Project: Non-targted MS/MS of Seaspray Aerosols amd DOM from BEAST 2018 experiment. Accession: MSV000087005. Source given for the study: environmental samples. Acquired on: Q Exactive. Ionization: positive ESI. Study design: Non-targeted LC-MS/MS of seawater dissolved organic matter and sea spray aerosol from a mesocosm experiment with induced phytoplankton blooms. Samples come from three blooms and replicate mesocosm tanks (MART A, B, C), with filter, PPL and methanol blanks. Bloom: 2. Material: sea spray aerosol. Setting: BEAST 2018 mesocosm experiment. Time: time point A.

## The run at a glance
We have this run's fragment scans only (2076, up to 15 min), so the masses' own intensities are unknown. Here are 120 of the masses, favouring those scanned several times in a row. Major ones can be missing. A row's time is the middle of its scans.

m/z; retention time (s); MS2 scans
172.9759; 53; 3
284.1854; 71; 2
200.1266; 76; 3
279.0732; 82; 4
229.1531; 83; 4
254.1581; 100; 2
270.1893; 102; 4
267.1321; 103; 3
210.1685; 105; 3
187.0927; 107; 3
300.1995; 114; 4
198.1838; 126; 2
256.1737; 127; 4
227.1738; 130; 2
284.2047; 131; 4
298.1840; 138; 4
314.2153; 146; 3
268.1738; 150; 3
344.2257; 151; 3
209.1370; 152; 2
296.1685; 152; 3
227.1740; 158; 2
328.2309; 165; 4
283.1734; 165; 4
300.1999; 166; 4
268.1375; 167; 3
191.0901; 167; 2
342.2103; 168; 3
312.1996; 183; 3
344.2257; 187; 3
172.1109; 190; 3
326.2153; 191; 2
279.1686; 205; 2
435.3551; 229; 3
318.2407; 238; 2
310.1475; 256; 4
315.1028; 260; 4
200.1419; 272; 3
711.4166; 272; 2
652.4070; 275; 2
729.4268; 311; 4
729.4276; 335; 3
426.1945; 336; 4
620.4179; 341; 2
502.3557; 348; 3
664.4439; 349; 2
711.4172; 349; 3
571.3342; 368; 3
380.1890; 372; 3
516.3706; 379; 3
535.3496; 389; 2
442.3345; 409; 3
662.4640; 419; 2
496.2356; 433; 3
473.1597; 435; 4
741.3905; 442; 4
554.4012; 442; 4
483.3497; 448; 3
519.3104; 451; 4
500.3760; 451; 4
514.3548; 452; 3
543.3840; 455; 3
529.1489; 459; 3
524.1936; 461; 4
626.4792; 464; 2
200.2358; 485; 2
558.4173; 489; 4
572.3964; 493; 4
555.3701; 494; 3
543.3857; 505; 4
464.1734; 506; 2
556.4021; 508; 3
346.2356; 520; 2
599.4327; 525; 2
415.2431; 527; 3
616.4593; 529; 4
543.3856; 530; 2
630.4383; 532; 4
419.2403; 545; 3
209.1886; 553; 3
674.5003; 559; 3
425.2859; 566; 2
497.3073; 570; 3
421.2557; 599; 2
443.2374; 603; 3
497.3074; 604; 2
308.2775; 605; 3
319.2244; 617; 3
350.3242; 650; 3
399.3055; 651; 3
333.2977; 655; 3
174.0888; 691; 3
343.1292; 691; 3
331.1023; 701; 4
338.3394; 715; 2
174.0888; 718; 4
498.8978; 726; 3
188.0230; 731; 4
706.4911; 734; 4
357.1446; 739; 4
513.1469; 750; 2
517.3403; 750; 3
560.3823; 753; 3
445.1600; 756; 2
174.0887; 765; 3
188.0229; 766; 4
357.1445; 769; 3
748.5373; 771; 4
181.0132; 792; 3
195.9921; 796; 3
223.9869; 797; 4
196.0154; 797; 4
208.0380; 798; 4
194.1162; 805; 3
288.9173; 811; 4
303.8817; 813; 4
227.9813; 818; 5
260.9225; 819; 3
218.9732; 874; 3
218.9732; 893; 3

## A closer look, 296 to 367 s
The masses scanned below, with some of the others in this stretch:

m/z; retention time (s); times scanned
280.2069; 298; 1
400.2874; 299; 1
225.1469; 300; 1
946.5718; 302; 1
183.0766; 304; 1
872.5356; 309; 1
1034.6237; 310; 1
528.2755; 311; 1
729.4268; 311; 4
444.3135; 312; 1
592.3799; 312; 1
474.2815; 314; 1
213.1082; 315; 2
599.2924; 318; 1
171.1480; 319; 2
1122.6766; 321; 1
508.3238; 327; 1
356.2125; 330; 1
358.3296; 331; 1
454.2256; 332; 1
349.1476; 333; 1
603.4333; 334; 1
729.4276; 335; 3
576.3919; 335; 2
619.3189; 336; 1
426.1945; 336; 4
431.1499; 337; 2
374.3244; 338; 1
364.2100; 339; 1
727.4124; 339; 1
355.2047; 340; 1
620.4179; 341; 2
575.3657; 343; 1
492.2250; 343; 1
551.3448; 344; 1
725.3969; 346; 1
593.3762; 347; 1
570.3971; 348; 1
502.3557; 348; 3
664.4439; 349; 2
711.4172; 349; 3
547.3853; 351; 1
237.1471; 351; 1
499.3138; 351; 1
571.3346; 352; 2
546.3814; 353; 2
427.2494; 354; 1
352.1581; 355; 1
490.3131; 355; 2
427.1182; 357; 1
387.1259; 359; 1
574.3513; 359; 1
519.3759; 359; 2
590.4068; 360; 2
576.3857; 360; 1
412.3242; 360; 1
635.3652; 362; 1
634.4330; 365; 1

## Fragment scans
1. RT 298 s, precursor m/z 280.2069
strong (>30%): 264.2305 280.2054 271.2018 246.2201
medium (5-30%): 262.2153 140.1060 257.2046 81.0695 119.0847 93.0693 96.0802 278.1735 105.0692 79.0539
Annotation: Neutral losses: H2S to 246.2201. Low-mass fragments fit 119.0847 C9H11+, 105.0692 C8H9+, 96.0802 C6H10N+, 93.0693 C7H9+, 81.0695 C6H9+, 79.0539 C6H7+.

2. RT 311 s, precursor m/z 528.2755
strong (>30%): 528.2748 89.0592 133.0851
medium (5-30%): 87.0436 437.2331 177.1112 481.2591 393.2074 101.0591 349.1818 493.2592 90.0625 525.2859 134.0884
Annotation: Low-mass fragments fit 133.0851 C6H13O3+, 101.0591 C5H9O2+, 89.0592 C4H9O2+, 87.0436 C4H7O2+. Often a marker: 133.0851 (polyethylene glycol unit), 89.0592 (polyethylene glycol unit); isomers are possible.

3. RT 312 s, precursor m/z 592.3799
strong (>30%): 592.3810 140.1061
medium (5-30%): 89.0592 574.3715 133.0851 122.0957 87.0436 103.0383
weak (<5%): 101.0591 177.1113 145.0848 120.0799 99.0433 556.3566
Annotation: Best ion formula, uncertain: C33H54NO8+. A better scan would help confirm this.
Peaks: 592.3810 C33H54NO8+ (precursor); 574.3715 C33H52NO7+; 140.1061 C8H14NO+; 122.0957 C8H12N+; 103.0383 C4H7O3+; 101.0591 C5H9O2+; 87.0436 C4H7O2+

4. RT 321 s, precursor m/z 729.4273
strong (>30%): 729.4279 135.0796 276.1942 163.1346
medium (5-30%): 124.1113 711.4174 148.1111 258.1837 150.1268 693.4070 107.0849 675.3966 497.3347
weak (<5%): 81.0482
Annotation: Best ion formula, uncertain: C40H61N2O10+.
Peaks: 729.4279 C40H61N2O10+ (precursor); 711.4174 C40H59N2O9+; 693.4070 C40H57N2O8+; 675.3966 C40H55N2O7+; 497.3347 C30H45N2O4+; 276.1942 C17H26NO2+; 258.1837 C17H24NO+; 163.1346 C11H17N+•; 150.1268 C10H16N+; 148.1111 C10H14N+; 135.0796 C9H11O+; 124.1113 C8H14N+; 107.0849 C8H11+

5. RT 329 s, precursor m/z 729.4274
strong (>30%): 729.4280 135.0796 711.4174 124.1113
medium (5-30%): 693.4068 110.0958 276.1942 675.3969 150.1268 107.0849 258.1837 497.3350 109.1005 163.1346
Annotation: Ion C40H61N2O10+, likely [M+H]+ of C40H60N2O10; structure open.
Peaks: 729.4280 C40H61N2O10+ (precursor); 711.4174 C40H59N2O9+; 693.4068 C40H57N2O8+; 675.3969 C40H55N2O7+; 497.3350 C30H45N2O4+; 276.1942 C17H26NO2+; 258.1837 C17H24NO+; 150.1268 C10H16N+; 135.0796 C9H11O+; 124.1113 C8H14N+; 110.0958 C7H12N+; 109.1005 C8H13+; 107.0849 C8H11+

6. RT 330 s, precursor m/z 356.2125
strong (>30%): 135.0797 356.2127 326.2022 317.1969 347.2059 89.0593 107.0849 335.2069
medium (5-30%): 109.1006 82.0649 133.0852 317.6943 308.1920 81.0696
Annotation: Neutral losses: CH2O to 326.2022. Low-mass fragments fit 135.0797 C9H11O+, 133.0852 C6H13O3+, 109.1006 C8H13+, 107.0849 C8H11+, 89.0593 C4H9O2+, 82.0649 C5H8N+, 81.0696 C6H9+. Often a marker: 133.0852 (polyethylene glycol unit), 89.0593 (polyethylene glycol unit); isomers are possible.

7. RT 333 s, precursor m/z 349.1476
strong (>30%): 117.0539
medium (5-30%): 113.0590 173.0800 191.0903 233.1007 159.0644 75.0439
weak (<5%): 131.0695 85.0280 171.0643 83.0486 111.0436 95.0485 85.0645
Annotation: Best ion formula, uncertain: C15H25O9+.
Chance of each structure: CC(=O)OCC(O)COCC(COCC(O)COC(C)=O)OC(C)=O as [M+H-H2O]+, p=17%; O=C(O)CCCC1OC(CCCC(=O)O)OC(CCCC(=O)O)O1 as [M+H]+, p=5%; other, p=78%
Peaks: 233.1007 C10H17O6+; 191.0903 C8H15O5+; 173.0800 C8H13O4+; 159.0644 C7H11O4+; 117.0539 C5H9O3+; 113.0590 C6H9O2+; 75.0439 C3H7O2+

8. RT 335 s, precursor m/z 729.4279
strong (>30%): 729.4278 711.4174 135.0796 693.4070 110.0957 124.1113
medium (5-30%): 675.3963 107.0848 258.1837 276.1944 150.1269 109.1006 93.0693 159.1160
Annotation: Ion C40H61N2O10+, likely [M+H]+ of C40H60N2O10; structure open.
Peaks: 729.4278 C40H61N2O10+ (precursor); 711.4174 C40H59N2O9+; 693.4070 C40H57N2O8+; 675.3963 C40H55N2O7+; 276.1944 C17H26NO2+; 258.1837 C17H24NO+; 159.1160 C12H15+; 150.1269 C10H16N+; 135.0796 C9H11O+; 124.1113 C8H14N+; 110.0957 C7H12N+; 109.1006 C8H13+; 107.0848 C8H11+; 93.0693 C7H9+

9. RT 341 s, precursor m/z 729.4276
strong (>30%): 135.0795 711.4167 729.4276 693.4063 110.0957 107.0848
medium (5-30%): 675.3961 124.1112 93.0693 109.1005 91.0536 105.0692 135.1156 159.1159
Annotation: Ion C40H61N2O10+, likely [M+H]+ of C40H60N2O10; structure open.
Peaks: 729.4276 C40H61N2O10+ (precursor); 711.4167 C40H59N2O9+; 693.4063 C40H57N2O8+; 675.3961 C40H55N2O7+; 159.1159 C12H15+; 135.1156 C10H15+; 135.0795 C9H11O+; 124.1112 C8H14N+; 110.0957 C7H12N+; 109.1005 C8H13+; 107.0848 C8H11+; 105.0692 C8H9+; 93.0693 C7H9+; 91.0536 C7H7+

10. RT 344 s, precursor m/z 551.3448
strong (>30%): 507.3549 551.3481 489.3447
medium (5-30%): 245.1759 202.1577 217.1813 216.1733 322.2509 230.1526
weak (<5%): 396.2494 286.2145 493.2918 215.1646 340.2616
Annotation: Neutral losses: CO2 to 507.3549. Candidate ion formulas, none certain: C33H47N2O5+, score 0.83. The first would be C33H46N2O5 as [M+H]+. Under C33H47N2O5+: peaks explained: 507.3549 C32H47N2O3+, 489.3447 C32H45N2O2+, 322.2509 C23H32N+, 230.1526 C15H20NO+, 216.1733 C15H22N+, 202.1577 C14H20N+.

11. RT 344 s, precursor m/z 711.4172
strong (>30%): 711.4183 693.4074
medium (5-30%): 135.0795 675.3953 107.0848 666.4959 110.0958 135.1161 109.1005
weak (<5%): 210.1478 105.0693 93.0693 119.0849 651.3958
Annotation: Best ion formula, uncertain: C40H59N2O9+.
Peaks: 711.4183 C40H59N2O9+ (precursor); 693.4074 C40H57N2O8+; 675.3953 C40H55N2O7+; 651.3958 C38H55N2O7+; 210.1478 C12H20NO2+; 135.1161 C10H15+; 135.0795 C9H11O+; 119.0849 C9H11+; 110.0958 C7H12N+; 109.1005 C8H13+; 107.0848 C8H11+; 105.0693 C8H9+; 93.0693 C7H9+

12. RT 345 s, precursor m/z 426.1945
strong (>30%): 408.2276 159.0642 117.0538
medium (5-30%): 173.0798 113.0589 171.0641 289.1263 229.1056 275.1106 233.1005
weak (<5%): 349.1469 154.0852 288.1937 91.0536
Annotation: Ion C17H32NO11+, likely [M+NH4]+ of C17H28O11; structure open.
Peaks: 289.1263 C13H21O7+; 275.1106 C12H19O7+; 233.1005 C10H17O6+; 229.1056 C11H17O5+; 173.0798 C8H13O4+; 171.0641 C8H11O4+; 159.0642 C7H11O4+; 117.0538 C5H9O3+; 113.0589 C6H9O2+

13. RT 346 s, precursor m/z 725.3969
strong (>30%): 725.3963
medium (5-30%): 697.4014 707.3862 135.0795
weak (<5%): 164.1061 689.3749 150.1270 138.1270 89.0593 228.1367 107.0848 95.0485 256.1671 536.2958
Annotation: Neutral losses: H2O to 707.3862, CO to 697.4014, 2 H2O to 689.3749. Low-mass fragments fit 164.1061 C10H14NO+, 150.1270 C10H16N+, 138.1270 C9H16N+, 135.0795 C9H11O+, 107.0848 C8H11+, 95.0485 C6H7O+, 89.0593 C4H9O2+. Candidate ion formulas, none certain: C40H57N2O10+, score 0.24.

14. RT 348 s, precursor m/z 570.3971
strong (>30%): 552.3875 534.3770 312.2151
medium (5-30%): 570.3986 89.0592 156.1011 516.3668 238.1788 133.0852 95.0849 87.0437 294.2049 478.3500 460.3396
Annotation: Ion C31H56NO8+, likely [M+H]+ of C31H55NO8; structure open.

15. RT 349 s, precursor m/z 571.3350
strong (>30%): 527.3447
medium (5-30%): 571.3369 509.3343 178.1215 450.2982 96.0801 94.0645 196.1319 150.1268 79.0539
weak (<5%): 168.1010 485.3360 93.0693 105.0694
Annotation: Ion C32H47N2O7+, likely [M+H]+ of C32H46N2O7; structure open.
Peaks: 571.3369 C32H47N2O7+ (precursor); 527.3447 C31H47N2O5+; 509.3343 C31H45N2O4+; 450.2982 C29H40NO3+; 196.1319 C11H18NO2+; 178.1215 C11H16NO+; 168.1010 C9H14NO2+; 150.1268 C10H16N+; 105.0694 C8H9+; 96.0801 C6H10N+; 94.0645 C6H8N+; 93.0693 C7H9+; 79.0539 C6H7+

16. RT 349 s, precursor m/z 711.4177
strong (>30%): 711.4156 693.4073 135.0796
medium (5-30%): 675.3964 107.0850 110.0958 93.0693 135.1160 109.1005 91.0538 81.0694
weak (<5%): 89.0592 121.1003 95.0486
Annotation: Best ion formula, uncertain: C40H59N2O9+.
Peaks: 711.4156 C40H59N2O9+ (precursor); 693.4073 C40H57N2O8+; 675.3964 C40H55N2O7+; 135.1160 C10H15+; 135.0796 C9H11O+; 121.1003 C9H13+; 110.0958 C7H12N+; 109.1005 C8H13+; 107.0850 C8H11+; 95.0486 C6H7O+; 93.0693 C7H9+; 91.0538 C7H7+; 81.0694 C6H9+

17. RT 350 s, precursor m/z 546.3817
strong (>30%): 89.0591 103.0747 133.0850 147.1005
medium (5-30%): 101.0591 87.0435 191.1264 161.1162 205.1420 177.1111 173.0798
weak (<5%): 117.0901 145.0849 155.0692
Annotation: Best ion formula, uncertain: C25H56NO11+.
Chance of each structure for C25H52O11 [M+NH4]+: CCCCOCCOCCOCCOCCOCCOCCOCCOCCOCCOCCOC, p=24%; other, p=76%
Peaks: 205.1420 C10H21O4+; 191.1264 C9H19O4+; 177.1111 C8H17O4+; 173.0798 C8H13O4+; 161.1162 C8H17O3+; 147.1005 C7H15O3+; 145.0849 C7H13O3+; 133.0850 C6H13O3+; 117.0901 C6H13O2+; 103.0747 C5H11O2+; 101.0591 C5H9O2+; 89.0591 C4H9O2+; 87.0435 C4H7O2+

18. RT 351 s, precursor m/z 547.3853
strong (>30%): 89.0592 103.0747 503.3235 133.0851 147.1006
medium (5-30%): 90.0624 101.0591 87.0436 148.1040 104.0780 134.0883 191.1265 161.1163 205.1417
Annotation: Low-mass fragments fit 161.1163 C8H17O3+, 147.1006 C7H15O3+, 133.0851 C6H13O3+, 103.0747 C5H11O2+, 101.0591 C5H9O2+, 89.0592 C4H9O2+, 87.0436 C4H7O2+. Often a marker: 133.0851 (polyethylene glycol unit), 89.0592 (polyethylene glycol unit); isomers are possible.

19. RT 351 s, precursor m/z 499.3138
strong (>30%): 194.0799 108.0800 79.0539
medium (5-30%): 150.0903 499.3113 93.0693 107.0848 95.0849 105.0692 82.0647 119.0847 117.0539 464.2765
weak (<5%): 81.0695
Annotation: Best ion formula, uncertain: C29H43N2O5+.
Peaks: 499.3113 C29H43N2O5+ (precursor); 464.2765 C29H38NO4+; 194.0799 C10H12NO3+; 150.0903 C9H12NO+; 119.0847 C9H11+; 117.0539 C5H9O3+; 108.0800 C7H10N+; 107.0848 C8H11+; 105.0692 C8H9+; 95.0849 C7H11+; 93.0693 C7H9+; 82.0647 C5H8N+; 81.0695 C6H9+; 79.0539 C6H7+

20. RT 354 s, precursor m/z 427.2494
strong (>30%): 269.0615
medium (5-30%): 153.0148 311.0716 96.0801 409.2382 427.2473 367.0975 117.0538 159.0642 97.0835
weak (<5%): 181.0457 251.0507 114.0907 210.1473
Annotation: Best ion formula, uncertain: C22H36NO7+. What was isolated is the M+1 isotope of that ion.

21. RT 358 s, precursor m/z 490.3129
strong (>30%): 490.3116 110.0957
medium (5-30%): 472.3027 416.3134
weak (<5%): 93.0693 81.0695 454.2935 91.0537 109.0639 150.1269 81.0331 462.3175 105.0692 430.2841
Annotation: The ion is C28H44NO6+.
Peaks: 490.3116 C28H44NO6+ (precursor); 472.3027 C28H42NO5+; 416.3134 C26H42NO3+; 110.0957 C7H12N+; 93.0693 C7H9+; 81.0695 C6H9+

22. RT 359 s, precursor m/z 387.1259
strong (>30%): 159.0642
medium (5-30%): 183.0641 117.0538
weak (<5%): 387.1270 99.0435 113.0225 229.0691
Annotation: Best ion formula, uncertain: C17H23O10+.
Peaks: 387.1270 C17H23O10+ (precursor); 183.0641 C9H11O4+; 159.0642 C7H11O4+; 117.0538 C5H9O3+

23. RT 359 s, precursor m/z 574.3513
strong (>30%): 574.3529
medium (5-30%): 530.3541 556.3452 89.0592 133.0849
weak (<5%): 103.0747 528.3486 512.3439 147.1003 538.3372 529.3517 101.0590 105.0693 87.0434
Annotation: Low-mass fragments fit 147.1003 C7H15O3+, 133.0849 C6H13O3+, 105.0693 C8H9+, 103.0747 C5H11O2+, 101.0590 C5H9O2+, 89.0592 C4H9O2+, 87.0434 C4H7O2+. Often a marker: 133.0849 (polyethylene glycol unit), 89.0592 (polyethylene glycol unit); isomers are possible.

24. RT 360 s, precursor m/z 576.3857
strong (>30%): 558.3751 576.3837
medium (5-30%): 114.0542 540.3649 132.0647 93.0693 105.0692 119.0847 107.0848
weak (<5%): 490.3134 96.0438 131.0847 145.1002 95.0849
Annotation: The ion is C33H54NO7+.
Peaks: 576.3837 C33H54NO7+ (precursor); 558.3751 C33H52NO6+; 540.3649 C33H50NO5+; 490.3134 C28H44NO6+; 145.1002 C11H13+; 132.0647 C5H10NO3+; 131.0847 C10H11+; 119.0847 C9H11+; 114.0542 C5H8NO2+; 107.0848 C8H11+; 105.0692 C8H9+; 96.0438 C5H6NO+; 95.0849 C7H11+; 93.0693 C7H9+

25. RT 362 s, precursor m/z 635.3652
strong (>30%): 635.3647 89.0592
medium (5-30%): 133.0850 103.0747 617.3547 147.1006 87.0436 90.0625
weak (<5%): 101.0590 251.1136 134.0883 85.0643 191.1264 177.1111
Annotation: Neutral losses: H2O to 617.3547. Low-mass fragments fit 147.1006 C7H15O3+, 133.0850 C6H13O3+, 103.0747 C5H11O2+, 101.0590 C5H9O2+, 89.0592 C4H9O2+, 87.0436 C4H7O2+, 85.0643 C5H9O+. Often a marker: 133.0850 (polyethylene glycol unit), 89.0592 (polyethylene glycol unit); isomers are possible.

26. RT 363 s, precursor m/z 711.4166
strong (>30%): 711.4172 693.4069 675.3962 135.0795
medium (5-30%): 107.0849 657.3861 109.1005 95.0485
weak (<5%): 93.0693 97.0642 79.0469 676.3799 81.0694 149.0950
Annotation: Best ion formula, uncertain: C40H59N2O9+.
Peaks: 711.4172 C40H59N2O9+ (precursor); 693.4069 C40H57N2O8+; 676.3799 C40H54NO8+; 675.3962 C40H55N2O7+; 657.3861 C40H53N2O6+; 149.0950 C10H13O+; 135.0795 C9H11O+; 109.1005 C8H13+; 107.0849 C8H11+; 97.0642 C6H9O+; 95.0485 C6H7O+; 93.0693 C7H9+; 81.0694 C6H9+

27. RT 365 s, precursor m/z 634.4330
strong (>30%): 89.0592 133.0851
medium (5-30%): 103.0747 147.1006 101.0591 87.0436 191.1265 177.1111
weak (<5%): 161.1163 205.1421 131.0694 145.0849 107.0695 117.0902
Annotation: Ion C29H64NO13+, likely [M+NH4]+ of C29H60O13; structure open. Likely class: Organooxygen compounds.
Chance of each structure for C29H60O13 [M+NH4]+: CCCCOCCOCCOCCOCCOCCOCCOCCOCCOCCOCCOCCOCCOC, p=14%; other, p=86%
Peaks: 205.1421 C10H21O4+; 191.1265 C9H19O4+; 177.1111 C8H17O4+; 161.1163 C8H17O3+; 147.1006 C7H15O3+; 133.0851 C6H13O3+; 103.0747 C5H11O2+; 101.0591 C5H9O2+; 89.0592 C4H9O2+; 87.0436 C4H7O2+

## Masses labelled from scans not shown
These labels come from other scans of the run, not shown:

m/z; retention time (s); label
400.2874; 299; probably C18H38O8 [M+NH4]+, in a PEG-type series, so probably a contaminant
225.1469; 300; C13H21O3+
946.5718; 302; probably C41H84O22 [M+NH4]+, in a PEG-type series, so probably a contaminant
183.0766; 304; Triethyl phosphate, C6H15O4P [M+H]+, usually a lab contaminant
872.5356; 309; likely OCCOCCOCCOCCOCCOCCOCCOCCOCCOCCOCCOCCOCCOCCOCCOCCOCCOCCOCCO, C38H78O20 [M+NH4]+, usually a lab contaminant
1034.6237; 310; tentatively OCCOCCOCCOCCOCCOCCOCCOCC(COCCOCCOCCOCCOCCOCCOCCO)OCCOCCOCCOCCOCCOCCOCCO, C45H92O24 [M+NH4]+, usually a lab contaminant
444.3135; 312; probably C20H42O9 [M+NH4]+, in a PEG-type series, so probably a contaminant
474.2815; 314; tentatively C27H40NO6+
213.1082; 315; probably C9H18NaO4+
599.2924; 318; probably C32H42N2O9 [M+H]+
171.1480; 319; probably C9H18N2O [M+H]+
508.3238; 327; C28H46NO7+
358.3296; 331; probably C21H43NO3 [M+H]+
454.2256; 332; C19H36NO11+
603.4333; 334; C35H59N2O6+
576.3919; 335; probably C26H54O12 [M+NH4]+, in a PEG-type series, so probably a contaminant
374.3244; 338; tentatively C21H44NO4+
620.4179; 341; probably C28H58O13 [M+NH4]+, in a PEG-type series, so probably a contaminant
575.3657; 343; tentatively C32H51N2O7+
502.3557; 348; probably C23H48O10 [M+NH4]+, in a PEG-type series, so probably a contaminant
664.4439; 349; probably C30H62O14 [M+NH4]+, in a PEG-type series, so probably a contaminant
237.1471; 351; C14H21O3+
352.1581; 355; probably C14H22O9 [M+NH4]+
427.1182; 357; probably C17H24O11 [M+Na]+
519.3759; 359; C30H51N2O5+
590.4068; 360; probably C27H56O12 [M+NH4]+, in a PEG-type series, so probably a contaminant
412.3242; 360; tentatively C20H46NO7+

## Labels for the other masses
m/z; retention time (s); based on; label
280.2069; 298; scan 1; not assigned
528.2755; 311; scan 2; not assigned
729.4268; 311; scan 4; tentatively C40H61N2O10+
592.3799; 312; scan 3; tentatively C33H54NO8+
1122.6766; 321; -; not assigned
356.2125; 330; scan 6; not assigned
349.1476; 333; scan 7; tentatively C15H25O9+
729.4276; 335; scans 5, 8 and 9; probably C40H60N2O10 [M+H]+
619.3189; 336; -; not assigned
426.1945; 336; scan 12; probably C17H28O11 [M+NH4]+
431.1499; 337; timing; probably [M+Na]+ of the molecule that gives 426.1945 (C17H28O11)
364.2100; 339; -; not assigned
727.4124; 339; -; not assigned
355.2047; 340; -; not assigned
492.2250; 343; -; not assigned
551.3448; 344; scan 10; not assigned
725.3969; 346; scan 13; not assigned
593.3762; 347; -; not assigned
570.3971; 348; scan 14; probably C31H55NO8 [M+H]+
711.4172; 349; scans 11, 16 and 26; tentatively C40H59N2O9+
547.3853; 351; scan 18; not assigned
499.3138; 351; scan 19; tentatively C29H43N2O5+
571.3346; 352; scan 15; probably C32H46N2O7 [M+H]+
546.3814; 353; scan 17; tentatively C25H56NO11+, in a PEG-type series, so probably a contaminant
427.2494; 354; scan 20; perhaps an isotope peak of C22H36NO7+
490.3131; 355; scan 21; C28H44NO6+
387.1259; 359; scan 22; tentatively C17H23O10+
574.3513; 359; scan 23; not assigned
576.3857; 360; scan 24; C33H54NO7+
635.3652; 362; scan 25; not assigned
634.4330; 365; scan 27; probably C29H60O13 [M+NH4]+, in a PEG-type series, so probably a contaminant

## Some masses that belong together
- At 336 s, 2 masses probably come from one molecule, C17H28O11: 426.1945 [M+NH4]+ and 431.1499 [M+Na]+.